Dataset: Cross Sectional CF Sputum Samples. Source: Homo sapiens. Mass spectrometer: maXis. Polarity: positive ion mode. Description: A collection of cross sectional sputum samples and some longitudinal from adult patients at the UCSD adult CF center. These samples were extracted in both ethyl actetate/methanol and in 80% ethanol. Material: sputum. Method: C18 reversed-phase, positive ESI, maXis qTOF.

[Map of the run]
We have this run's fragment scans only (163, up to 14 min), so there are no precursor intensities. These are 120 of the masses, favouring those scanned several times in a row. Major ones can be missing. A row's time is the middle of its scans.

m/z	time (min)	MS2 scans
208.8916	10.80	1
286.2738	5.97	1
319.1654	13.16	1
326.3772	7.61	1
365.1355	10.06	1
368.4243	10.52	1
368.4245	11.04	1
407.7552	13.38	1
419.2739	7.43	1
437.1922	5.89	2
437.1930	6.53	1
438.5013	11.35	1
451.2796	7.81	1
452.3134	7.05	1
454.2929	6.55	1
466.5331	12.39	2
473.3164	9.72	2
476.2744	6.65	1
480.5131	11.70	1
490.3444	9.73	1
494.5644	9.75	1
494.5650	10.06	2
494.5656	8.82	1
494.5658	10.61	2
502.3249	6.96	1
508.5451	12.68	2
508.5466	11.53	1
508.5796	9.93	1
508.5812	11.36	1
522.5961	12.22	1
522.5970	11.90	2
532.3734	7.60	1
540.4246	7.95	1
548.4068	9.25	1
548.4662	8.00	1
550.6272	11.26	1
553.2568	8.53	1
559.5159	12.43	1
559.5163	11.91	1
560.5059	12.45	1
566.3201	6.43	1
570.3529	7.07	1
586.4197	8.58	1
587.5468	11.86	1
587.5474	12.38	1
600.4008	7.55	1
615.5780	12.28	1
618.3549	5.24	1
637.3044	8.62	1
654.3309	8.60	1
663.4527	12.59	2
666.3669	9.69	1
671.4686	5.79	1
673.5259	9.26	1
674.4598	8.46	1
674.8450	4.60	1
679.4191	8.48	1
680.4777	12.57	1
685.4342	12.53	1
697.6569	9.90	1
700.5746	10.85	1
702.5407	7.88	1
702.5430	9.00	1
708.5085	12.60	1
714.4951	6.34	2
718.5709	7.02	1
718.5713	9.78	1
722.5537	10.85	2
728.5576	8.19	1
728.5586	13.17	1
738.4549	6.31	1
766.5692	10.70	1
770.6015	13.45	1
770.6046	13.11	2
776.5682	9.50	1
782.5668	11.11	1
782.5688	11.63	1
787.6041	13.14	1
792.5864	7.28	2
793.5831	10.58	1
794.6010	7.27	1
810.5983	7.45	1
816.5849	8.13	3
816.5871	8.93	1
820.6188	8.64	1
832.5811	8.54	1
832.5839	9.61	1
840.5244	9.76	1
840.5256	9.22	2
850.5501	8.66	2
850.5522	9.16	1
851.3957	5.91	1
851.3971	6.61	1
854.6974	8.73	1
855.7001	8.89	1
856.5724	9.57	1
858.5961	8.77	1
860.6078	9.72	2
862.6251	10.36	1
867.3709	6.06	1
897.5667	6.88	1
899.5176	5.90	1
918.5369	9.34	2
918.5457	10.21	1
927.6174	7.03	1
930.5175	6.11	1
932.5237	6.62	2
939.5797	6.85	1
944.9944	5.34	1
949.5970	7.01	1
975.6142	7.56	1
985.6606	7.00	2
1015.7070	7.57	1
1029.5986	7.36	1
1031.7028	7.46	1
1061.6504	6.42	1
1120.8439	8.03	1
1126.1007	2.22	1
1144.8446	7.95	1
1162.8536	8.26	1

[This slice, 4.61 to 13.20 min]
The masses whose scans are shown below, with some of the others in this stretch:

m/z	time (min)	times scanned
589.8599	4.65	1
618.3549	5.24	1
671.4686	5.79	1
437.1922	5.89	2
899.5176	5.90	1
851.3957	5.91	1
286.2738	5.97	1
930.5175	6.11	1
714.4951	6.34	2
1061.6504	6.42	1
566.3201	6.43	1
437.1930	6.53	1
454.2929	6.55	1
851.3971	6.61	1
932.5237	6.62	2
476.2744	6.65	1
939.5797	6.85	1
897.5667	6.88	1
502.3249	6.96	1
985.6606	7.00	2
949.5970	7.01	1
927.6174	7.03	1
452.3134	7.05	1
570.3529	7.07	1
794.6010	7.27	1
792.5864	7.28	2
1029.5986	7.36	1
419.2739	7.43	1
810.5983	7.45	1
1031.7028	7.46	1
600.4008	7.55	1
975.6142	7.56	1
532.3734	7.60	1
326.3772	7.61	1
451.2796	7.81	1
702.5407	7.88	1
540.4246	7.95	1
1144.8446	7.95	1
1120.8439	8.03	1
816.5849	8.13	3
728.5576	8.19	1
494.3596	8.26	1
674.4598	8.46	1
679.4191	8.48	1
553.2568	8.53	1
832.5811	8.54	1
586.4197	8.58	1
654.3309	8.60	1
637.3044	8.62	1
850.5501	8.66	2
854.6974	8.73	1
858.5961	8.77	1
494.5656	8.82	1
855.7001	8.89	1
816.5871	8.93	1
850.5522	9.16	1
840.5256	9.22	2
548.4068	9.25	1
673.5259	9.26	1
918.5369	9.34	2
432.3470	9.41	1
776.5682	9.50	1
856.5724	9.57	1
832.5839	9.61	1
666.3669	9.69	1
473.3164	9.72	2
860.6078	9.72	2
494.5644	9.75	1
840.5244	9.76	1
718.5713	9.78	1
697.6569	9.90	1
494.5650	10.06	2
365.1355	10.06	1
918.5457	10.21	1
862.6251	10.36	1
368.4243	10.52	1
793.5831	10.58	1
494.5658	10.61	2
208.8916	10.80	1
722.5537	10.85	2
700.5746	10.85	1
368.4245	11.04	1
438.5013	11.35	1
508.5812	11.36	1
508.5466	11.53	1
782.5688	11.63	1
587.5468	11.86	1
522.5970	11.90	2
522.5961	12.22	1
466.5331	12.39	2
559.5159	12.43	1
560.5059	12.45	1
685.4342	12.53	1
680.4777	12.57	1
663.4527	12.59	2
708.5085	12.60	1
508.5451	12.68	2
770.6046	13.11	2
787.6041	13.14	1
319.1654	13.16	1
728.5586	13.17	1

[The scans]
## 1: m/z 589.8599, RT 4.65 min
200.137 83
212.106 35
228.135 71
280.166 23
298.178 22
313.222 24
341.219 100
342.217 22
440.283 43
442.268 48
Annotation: Unknown.

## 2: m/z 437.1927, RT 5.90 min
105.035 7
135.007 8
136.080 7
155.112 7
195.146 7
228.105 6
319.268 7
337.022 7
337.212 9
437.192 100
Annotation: Ion formula probably C24H30NaO6+.

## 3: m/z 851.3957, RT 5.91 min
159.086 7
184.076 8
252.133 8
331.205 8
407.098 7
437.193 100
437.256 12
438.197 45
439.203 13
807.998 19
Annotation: Ion formula probably C48H60NaO12+. This scan alone may not settle the call.
Peaks:
407.098 C19H19O10+
437.256 C24H37O7+

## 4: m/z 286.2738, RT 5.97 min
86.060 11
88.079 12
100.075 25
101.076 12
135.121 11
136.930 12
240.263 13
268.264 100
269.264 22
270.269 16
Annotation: Likely formula C17H35NO2 ([M+H]+, ion C17H36NO2+).
Peaks:
86.060 C4H8NO+
100.075 C5H10NO+
268.264 C17H34NO+ (loss of H2O)

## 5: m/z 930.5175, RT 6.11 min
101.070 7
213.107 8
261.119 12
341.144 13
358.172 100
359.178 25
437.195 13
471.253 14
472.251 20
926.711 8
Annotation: Small ions: 101.070 C4H9N2O+.

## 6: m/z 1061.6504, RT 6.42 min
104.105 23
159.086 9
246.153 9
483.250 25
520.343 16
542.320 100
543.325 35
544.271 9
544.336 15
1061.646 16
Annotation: Ion formula probably C52H100N2NaO14P2+. This scan alone may not settle the call. Some main peaks are unassigned, so the spectrum may be mixed.

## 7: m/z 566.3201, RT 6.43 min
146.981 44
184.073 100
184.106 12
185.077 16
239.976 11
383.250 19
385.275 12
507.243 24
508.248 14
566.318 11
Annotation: Ion formula probably C28H50NNaO7P+.
Peaks:
385.275 C25H37O3+
566.318 C28H50NNaO7P+ (precursor)

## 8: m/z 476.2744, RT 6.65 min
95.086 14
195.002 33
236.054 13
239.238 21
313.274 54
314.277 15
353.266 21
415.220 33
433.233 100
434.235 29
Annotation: A weak lead: LPE 16:0, C21H44NO7P, [M+Na]+.
Peaks:
95.086 C7H11+
195.002 C3H9NaO6P+
239.238 C16H31O+
313.274 C19H37O3+
353.266 C19H38NaO4+
415.220 C19H37NaO6P+ (loss of C2H7NO)
433.233 C19H39NaO7P+ (loss of C2H5N)

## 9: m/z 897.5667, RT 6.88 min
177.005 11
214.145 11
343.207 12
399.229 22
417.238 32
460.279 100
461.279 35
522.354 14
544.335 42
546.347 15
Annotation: A weak lead: LPE O-16:1, C21H44NO6P, [2M+Na]+. This ion alone may not settle the call.

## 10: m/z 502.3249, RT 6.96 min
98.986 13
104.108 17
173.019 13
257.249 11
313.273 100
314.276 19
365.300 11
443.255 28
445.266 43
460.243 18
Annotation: Ion formula probably C24H50NNaO6P+. This ion alone may not settle the call.
Peaks:
257.249 C16H33O2+
313.273 C19H37O3+
365.300 C21H42NaO3+
443.255 C21H41NaO6P+ (loss of C3H9N)
445.266 C21H43NaO6P+ (loss of C3H7N)

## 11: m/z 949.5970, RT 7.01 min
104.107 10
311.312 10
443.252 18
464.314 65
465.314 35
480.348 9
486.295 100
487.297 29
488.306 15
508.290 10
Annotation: A weak lead: LPE O-18:2, C23H46NO6P, [2M+Na]+. This ion alone may not settle the call.
Peaks:
104.107 C5H14NO+

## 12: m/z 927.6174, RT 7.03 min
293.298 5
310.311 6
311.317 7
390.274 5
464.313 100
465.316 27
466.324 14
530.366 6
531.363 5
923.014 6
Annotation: Comes out with scan 11, and together they fit one molecule, C23H46NO6P, as [2M+Na]+ there and [2M+H]+ here. A weak lead: LPE O-18:2, C23H46NO6P, [2M+H]+. This ion alone may not settle the call.
Peaks:
310.311 C20H40NO+
390.274 C20H41NO4P+
530.366 C28H52NO8+

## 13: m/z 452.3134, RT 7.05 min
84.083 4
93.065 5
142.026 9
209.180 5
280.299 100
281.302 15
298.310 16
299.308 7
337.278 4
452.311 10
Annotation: A weak lead: LPE O-17:1, C22H46NO6P, [M+H]+.
Peaks:
142.026 C2H9NO4P+
280.299 C19H38N+
298.310 C19H40NO+
452.311 C22H47NO6P+ (precursor)

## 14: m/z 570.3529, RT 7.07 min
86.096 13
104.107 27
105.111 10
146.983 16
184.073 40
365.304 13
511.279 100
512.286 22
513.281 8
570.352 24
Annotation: Likely the lipid LPC 20:2 (C28H54NO7P, [M+Na]+).
Peaks:
86.096 C5H12N+
104.107 C5H14NO+
146.983 C2H5NaO4P+
511.279 C25H45NaO7P+ (loss of C3H9N)
570.352 C28H54NNaO7P+ (precursor)

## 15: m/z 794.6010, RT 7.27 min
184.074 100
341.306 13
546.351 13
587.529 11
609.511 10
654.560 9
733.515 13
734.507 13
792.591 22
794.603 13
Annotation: A weak lead: PC O-38:4;O, C46H86NO8P, [M+H-H2O]+.
Peaks:
341.306 C21H41O3+
654.560 C39H77NO4P+
794.603 C46H85NO7P+ (precursor)

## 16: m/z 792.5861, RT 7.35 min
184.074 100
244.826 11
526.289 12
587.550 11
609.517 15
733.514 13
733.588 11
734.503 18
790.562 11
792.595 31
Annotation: A weak lead: PC O-38:6, C46H82NO7P, [M+H]+.
Peaks:
587.550 C36H76O3P+
733.514 C43H74O7P+ (loss of C3H9N)
733.588 C45H82O5P+ (loss of CHNO2)
792.595 C46H83NO7P+ (precursor)

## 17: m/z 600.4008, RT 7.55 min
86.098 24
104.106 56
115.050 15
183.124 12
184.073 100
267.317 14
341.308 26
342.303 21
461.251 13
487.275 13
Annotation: Fragments are those of a lysophosphatidylcholine. Mass fits LPC 24:4, C32H58NO7P, as [M+H]+.
Peaks:
341.308 C24H39N+•
461.251 C22H40NO7P+•

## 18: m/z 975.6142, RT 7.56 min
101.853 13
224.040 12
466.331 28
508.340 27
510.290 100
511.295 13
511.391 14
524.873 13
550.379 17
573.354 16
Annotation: Tentatively 001, RAD, COC1CC2CCC(C)C(O)(O2)C(=O)C(=O)N2CCCCC2C(=O)OC(C(C)CC2CCC(OCCO)C(OC)C2)CC(=O)C(C)C=C(C)C(O)C(OC)C(=O)C(C)CC(C)C=CC=CC=C1C or a related isomer (C53H83NO14, [M+NH4]+).
Peaks:
224.040 C6H10NO8+
466.331 C30H44NO3+
508.340 C32H46NO4+
510.290 C23H44NO11+
573.354 C32H49N2O7+
Chance of each structure for C53H83NO14 [M+NH4]+:
001, RAD, COC1CC2CCC(C)C(O)(O2)C(=O)C(=O)N2CCCCC2C(=O)OC(C(C)CC2CCC(OCCO)C(OC)C2)CC(=O)C(C)C=C(C)C(O)C(OC)C(=O)C(C)CC(C)C=CC=CC=C1C (0.34)
COC1CC(C)=CC(C)C(=O)CC(C(C)CC2CCC(OCCO)C(OC)C2)OC(=O)C2CCCC(O)N2C(=O)C(=O)C2(O)OC(CCC2C)CC(OC)C(C)=CC=CC=CC(C)CC(C)C1=O (0.07)
COC1CC2CCC(C)C(=O)C(O)(O2)C(=O)N2CCCCC2C(=O)OC(C(C)CC2CCC(OCCO)C(OC)C2)CC(=O)C(C)C=C(C)C(O)C(OC)C(=O)C(C)CC(C)C=CC=CC=C1C (0.04)
COC(CC1CCC(C)C(O)(C(=O)C(=O)N2CCCCC2C(=O)O)O1)C(C)=CC=CC=CC(C)CC(C)C(=O)C(OC)C(O)C(C)=CC(C)C(=O)C=CC(C)CC1CCC(OCCO)C(OC)C1 (0.04)
COCCOC1CC2CCC(C)C(O)(O2)C(=O)C(=O)N2CCCCC2C(=O)OC(C(C)CC2CCC(O)C(OC)C2)CC(=O)C(C)C=C(C)C(O)C(OC)C(=O)C(C)CC(C)C=CC=CC=C1C (0.03)
none of these (0.48)

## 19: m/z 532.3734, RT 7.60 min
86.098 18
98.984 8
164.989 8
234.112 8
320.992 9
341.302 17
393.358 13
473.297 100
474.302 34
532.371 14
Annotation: A weak lead: LPC O-18:0, C26H56NO6P, [M+Na]+.
Peaks:
473.297 C23H47NaO6P+ (loss of C3H9N)
532.371 C26H56NNaO6P+ (precursor)

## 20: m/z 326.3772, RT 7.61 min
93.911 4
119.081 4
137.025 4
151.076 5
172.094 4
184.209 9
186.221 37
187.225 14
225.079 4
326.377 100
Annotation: Tentatively Didecyl-dimethylammonium, CCCCCCCCCC[N+](C)(C)CCCCCCCCCC or a related isomer (C22H48N, [M]+).

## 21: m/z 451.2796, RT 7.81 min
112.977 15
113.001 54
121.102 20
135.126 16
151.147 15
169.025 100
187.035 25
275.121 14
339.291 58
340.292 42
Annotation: Small ions: 121.102 C9H13+.

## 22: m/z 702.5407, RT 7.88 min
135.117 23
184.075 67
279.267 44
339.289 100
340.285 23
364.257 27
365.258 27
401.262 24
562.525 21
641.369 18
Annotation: Ion formula probably C39H77NO7P+.

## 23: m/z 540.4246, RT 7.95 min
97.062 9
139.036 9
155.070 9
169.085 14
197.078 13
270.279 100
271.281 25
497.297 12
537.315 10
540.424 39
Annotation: Ion formula probably C31H58NO6+. This scan alone may not settle the call.
Peaks:
155.070 C8H11O3+
169.085 C9H13O3+
270.279 C17H36NO+
540.424 C31H58NO6+ (precursor)

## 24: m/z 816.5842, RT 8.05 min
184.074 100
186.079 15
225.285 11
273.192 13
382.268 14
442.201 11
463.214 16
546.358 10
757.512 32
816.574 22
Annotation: The ion is C46H84NNaO7P+. This ion alone may not settle the call.
Peaks:
546.358 C28H53NO7P+
757.512 C43H75NaO7P+ (loss of C3H9N)

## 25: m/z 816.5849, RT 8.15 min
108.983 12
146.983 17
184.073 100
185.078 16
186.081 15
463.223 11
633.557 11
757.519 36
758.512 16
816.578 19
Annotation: Ion formula probably C46H84NNaO7P+. This ion alone may not settle the call.
Peaks:
146.983 C4H4O4P+
463.223 C23H37NaO6P+
757.519 C43H75NaO7P+ (loss of C3H9N)
758.512 C42H74NNaO7P+ (loss of C4H10)
816.578 C46H84NNaO7P+ (precursor)

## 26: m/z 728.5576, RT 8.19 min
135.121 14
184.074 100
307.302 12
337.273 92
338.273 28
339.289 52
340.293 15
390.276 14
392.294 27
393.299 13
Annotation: The ion is C41H79NO7P+. Class: Glycerophospholipids.
Peaks:
337.273 C21H37O3+
339.289 C21H39O3+
390.276 C20H41NO4P+

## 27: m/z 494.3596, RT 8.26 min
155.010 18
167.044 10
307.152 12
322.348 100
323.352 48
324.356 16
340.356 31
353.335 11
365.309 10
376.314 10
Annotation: The ion is C25H53NO6P+.
Peaks:
155.010 C3H8O5P+
322.348 C22H44N+
340.356 C22H46NO+

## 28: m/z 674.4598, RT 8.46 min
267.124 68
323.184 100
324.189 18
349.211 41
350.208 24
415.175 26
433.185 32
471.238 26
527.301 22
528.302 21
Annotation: Ion formula probably C39H64NO8+.
Peaks:
267.124 C14H19O5+
323.184 C18H27O5+
350.208 C20H30O5+•
433.185 C23H29O8+

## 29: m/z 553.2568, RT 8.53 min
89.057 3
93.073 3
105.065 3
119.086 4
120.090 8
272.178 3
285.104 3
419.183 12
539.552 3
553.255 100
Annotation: Small ions: 119.086 C9H11+, 105.065 C3H9N2O2+.

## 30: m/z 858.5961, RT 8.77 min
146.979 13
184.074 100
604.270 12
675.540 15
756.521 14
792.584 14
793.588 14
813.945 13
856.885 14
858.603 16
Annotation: A weak lead: PC 42:8, C50H84NO8P, [M+H]+.
Peaks:
756.521 C49H73O4P+•
792.584 C46H83NO7P+ (loss of C4H2O)
858.603 C50H85NO8P+ (precursor)

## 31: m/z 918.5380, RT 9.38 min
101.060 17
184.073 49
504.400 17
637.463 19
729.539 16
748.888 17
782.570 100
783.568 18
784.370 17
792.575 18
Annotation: Small ions: 101.060 C5H9O2+.

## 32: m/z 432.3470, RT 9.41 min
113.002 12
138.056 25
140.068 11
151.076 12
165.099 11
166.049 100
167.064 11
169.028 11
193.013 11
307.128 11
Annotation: The ion is C27H46NO3+.
Peaks:
138.056 C7H8NO2+
151.076 C9H11O2+
166.049 C8H8NO3+

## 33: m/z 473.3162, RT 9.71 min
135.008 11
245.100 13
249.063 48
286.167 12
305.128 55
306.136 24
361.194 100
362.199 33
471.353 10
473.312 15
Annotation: Likely formula C29H45O3P ([M+H]+, ion C29H46O3P+). Class: Benzene and substituted derivatives. This scan alone may not settle the call.
Peaks:
305.128 C17H22O3P+
306.136 C17H23O3P+•
361.194 C21H30O3P+
473.312 C29H46O3P+ (precursor)
Chance of each structure for C29H45O3P [M+H]+:
CC(C)(C)c1ccc(OP(C)(=O)Oc2ccc(C(C)(C)C)cc2C(C)(C)C)c(C(C)(C)C)c1 (0.22)
bis(2,4-ditert-butylphenyl) methyl phosphite, COP(Oc1ccc(C(C)(C)C)cc1C(C)(C)C)Oc1ccc(C(C)(C)C)cc1C(C)(C)C (0.12)
Cc1cc(C(C)(C)C)c(OP(O)Oc2ccc(C(C)(C)C)cc2C(C)(C)C)c(C(C)(C)C)c1 (0.10)
none of these (0.56)

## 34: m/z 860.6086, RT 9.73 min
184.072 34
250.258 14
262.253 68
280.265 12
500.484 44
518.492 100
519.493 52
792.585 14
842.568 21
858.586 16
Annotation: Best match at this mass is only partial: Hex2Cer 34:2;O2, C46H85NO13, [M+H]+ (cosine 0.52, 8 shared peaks).

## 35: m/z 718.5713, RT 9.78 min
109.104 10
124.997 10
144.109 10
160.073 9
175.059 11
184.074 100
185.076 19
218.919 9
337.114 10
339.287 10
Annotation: Likely the lipid PC O-32:1 (C40H80NO7P, [M+H]+).
Peaks:
339.287 C21H39O3+

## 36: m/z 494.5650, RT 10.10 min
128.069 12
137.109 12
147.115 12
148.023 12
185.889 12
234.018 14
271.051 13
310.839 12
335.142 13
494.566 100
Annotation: Ion formula probably C34H72N+. Some main peaks are unassigned, so the spectrum may be mixed.

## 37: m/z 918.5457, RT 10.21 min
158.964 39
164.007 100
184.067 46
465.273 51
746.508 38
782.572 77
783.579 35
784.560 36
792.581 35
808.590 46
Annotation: Ion formula probably C48H82NNaO12P+.

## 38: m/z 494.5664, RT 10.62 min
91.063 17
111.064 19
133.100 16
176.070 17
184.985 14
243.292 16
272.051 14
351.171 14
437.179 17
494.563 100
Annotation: Ion formula probably C34H72N+. Some main peaks are unassigned, so the spectrum may be mixed.

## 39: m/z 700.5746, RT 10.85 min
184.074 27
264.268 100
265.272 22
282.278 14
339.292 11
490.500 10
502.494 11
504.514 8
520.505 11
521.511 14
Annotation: The fragments point to hexosylceramide: HexCer 18:1;O2/16:0, C40H77NO8, [M+H]+.
Peaks:
264.268 C18H34N+
282.278 C18H36NO+
490.500 C33H64NO+
504.514 C34H66NO+
520.505 C34H66NO2+
521.511 C38H65+

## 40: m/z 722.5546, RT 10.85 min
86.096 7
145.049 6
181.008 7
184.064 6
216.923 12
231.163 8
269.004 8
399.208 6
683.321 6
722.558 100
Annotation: Comes out with scan 39, and together they fit one molecule, C40H77NO8, as [M+H]+ there and [M+Na]+ here. That would make the ion C40H77NNaO8+.

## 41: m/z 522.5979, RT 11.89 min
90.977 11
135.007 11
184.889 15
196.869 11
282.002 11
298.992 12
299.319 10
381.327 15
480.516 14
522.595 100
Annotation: Ion formula probably C36H76N+. This scan alone may not settle the call. Some main peaks are unassigned, so the spectrum may be mixed.

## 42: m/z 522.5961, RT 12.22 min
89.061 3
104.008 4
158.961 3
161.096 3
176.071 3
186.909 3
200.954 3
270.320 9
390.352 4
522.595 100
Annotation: Ion formula probably C36H76N+.

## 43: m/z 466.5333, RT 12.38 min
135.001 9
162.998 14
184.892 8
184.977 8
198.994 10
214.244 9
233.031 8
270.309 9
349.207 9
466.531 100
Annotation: Ion formula probably C32H68N+.

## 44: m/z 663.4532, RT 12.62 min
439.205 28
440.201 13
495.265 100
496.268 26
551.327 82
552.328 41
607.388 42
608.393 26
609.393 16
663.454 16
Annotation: Likely Tris(2,4-di-tert-butylphenyl)phosphate, CC(C)(C)c1ccc(OP(=O)(Oc2ccc(C(C)(C)C)cc2C(C)(C)C)Oc2ccc(C(C)(C)C)cc2C(C)(C)C)c(C(C)(C)C)c1 (C42H63O4P, [M+H]+). Class: Organic phosphoric acids and derivatives.
Peaks:
439.205 C26H32O4P+
495.265 C30H40O4P+
551.327 C34H48O4P+
607.388 C38H56O4P+ (loss of C4H8)
663.454 C42H64O4P+ (precursor)
Chance of each structure for C42H63O4P [M+H]+:
Tris(2,4-di-tert-butylphenyl)phosphate, CC(C)(C)c1ccc(OP(=O)(Oc2ccc(C(C)(C)C)cc2C(C)(C)C)Oc2ccc(C(C)(C)C)cc2C(C)(C)C)c(C(C)(C)C)c1 (0.81)
none of these (0.19)

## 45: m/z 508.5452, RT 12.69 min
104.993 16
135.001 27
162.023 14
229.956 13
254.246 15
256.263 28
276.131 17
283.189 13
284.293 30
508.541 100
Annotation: Ion formula probably C34H70NO+. Some main peaks are unassigned, so the spectrum may be mixed.

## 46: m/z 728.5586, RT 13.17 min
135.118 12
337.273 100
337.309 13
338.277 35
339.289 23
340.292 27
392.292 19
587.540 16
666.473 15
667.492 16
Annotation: The ion is C41H79NO7P+.
Peaks:
337.273 C21H37O3+
337.309 C22H41O2+
339.289 C21H39O3+
587.540 C39H71O3+
667.492 C38H70NO6P+•

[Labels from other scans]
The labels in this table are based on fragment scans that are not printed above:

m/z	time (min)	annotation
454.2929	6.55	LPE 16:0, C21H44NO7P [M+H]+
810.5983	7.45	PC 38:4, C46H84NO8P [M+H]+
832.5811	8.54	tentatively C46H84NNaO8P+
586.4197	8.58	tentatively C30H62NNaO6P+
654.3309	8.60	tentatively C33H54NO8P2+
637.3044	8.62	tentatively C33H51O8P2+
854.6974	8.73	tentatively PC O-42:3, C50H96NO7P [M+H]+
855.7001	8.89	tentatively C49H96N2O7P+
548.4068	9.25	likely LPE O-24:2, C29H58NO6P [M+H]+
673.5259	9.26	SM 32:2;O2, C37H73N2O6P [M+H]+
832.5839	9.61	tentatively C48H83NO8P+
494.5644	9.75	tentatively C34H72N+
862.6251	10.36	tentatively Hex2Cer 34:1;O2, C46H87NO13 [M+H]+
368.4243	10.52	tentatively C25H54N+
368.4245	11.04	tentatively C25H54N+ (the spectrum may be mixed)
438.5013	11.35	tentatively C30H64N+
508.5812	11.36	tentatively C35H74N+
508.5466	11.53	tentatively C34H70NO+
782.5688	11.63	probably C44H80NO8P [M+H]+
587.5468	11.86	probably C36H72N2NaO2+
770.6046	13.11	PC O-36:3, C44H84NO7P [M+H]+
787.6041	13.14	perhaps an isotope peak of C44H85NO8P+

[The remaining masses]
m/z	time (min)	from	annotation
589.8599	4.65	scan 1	unknown
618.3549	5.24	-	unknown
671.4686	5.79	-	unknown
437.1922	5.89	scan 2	tentatively C24H30NaO6+
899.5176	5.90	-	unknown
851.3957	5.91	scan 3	tentatively C48H60NaO12+
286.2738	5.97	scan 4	probably C17H35NO2 [M+H]+
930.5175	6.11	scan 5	unknown
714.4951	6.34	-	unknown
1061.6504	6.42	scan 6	tentatively C52H100N2NaO14P2+ (the spectrum may be mixed)
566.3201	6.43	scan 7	tentatively C28H50NNaO7P+
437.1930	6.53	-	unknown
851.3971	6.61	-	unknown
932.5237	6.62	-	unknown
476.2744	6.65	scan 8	tentatively LPE 16:0, C21H44NO7P [M+Na]+
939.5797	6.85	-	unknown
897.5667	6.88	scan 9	tentatively LPE O-16:1, C21H44NO6P [2M+Na]+
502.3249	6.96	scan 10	tentatively C24H50NNaO6P+
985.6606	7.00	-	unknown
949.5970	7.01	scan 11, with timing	probably [2M+Na]+ of the molecule that gives 927.6174 (tentatively LPE O-18:2)
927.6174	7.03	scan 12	tentatively LPE O-18:2, C23H46NO6P [2M+H]+
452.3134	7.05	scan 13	tentatively LPE O-17:1, C22H46NO6P [M+H]+
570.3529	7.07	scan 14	likely LPC 20:2, C28H54NO7P [M+Na]+
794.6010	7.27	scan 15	tentatively PC O-38:4;O, C46H86NO8P [M+H-H2O]+
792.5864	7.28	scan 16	tentatively PC O-38:6, C46H82NO7P [M+H]+
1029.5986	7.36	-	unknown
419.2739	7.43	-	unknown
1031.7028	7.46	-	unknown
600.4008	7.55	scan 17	LPC 24:4, C32H58NO7P [M+H]+
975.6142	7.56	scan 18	tentatively 001, RAD or an isomer, C53H83NO14 [M+NH4]+
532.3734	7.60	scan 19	tentatively LPC O-18:0, C26H56NO6P [M+Na]+
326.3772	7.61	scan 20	tentatively Didecyl-dimethylammonium or an isomer, C22H48N [M]+, usually a lab contaminant
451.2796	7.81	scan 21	unknown
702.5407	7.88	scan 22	tentatively C39H77NO7P+
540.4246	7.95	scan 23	tentatively C31H58NO6+
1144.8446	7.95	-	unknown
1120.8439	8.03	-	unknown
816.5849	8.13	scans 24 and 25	probably C46H84NNaO7P+
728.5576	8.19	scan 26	C41H79NO7P+
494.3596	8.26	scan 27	C25H53NO6P+
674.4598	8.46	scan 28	tentatively C39H64NO8+
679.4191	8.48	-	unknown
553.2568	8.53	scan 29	unknown
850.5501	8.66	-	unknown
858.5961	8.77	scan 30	tentatively PC 42:8, C50H84NO8P [M+H]+
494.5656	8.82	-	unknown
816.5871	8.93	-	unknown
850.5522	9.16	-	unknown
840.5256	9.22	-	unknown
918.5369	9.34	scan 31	unknown
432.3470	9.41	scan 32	C27H46NO3+
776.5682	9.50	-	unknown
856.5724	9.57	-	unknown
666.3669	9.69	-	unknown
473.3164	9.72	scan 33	probably C29H45O3P [M+H]+
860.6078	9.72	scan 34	unknown
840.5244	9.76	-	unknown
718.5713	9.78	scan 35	likely PC O-32:1, C40H80NO7P [M+H]+
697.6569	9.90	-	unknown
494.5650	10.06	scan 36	tentatively C34H72N+ (the spectrum may be mixed)
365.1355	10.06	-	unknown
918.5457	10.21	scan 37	tentatively C48H82NNaO12P+
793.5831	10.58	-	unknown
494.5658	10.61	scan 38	tentatively C34H72N+ (the spectrum may be mixed)
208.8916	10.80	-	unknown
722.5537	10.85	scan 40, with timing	probably [M+Na]+ of the molecule that gives 700.5746 (HexCer 18:1;O2/16:0)
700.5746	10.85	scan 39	HexCer 18:1;O2/16:0, C40H77NO8 [M+H]+
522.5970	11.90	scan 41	tentatively C36H76N+ (the spectrum may be mixed)
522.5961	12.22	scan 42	tentatively C36H76N+
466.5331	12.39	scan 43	tentatively C32H68N+
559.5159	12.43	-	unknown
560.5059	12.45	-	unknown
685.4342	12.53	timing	probably [M+Na]+ of the molecule that gives 663.4527 (likely Tris(2,4-di-tert-butylphenyl)phosphate), usually a lab contaminant
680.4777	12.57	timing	probably [M+NH4]+ of the molecule that gives 663.4527 (likely Tris(2,4-di-tert-butylphenyl)phosphate), usually a lab contaminant
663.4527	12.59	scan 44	likely Tris(2,4-di-tert-butylphenyl)phosphate, C42H63O4P [M+H]+, usually a lab contaminant
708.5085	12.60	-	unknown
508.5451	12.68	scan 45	tentatively C34H70NO+ (the spectrum may be mixed)
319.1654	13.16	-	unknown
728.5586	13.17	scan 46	C41H79NO7P+

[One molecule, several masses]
- At 7.03 min, 2 masses probably come from one molecule, tentatively LPE O-18:2 (C23H46NO6P): 927.6174 [2M+H]+ and 949.5970 [2M+Na]+.
- At 10.85 min, 2 masses probably come from one molecule, HexCer 18:1;O2/16:0 (C40H77NO8): 700.5746 [M+H]+ and 722.5537 [M+Na]+.
- At 12.59 min, 3 masses probably come from one molecule, likely Tris(2,4-di-tert-butylphenyl)phosphate (C42H63O4P), usually a lab contaminant: 663.4527 [M+H]+, 685.4342 [M+Na]+ and 680.4777 [M+NH4]+.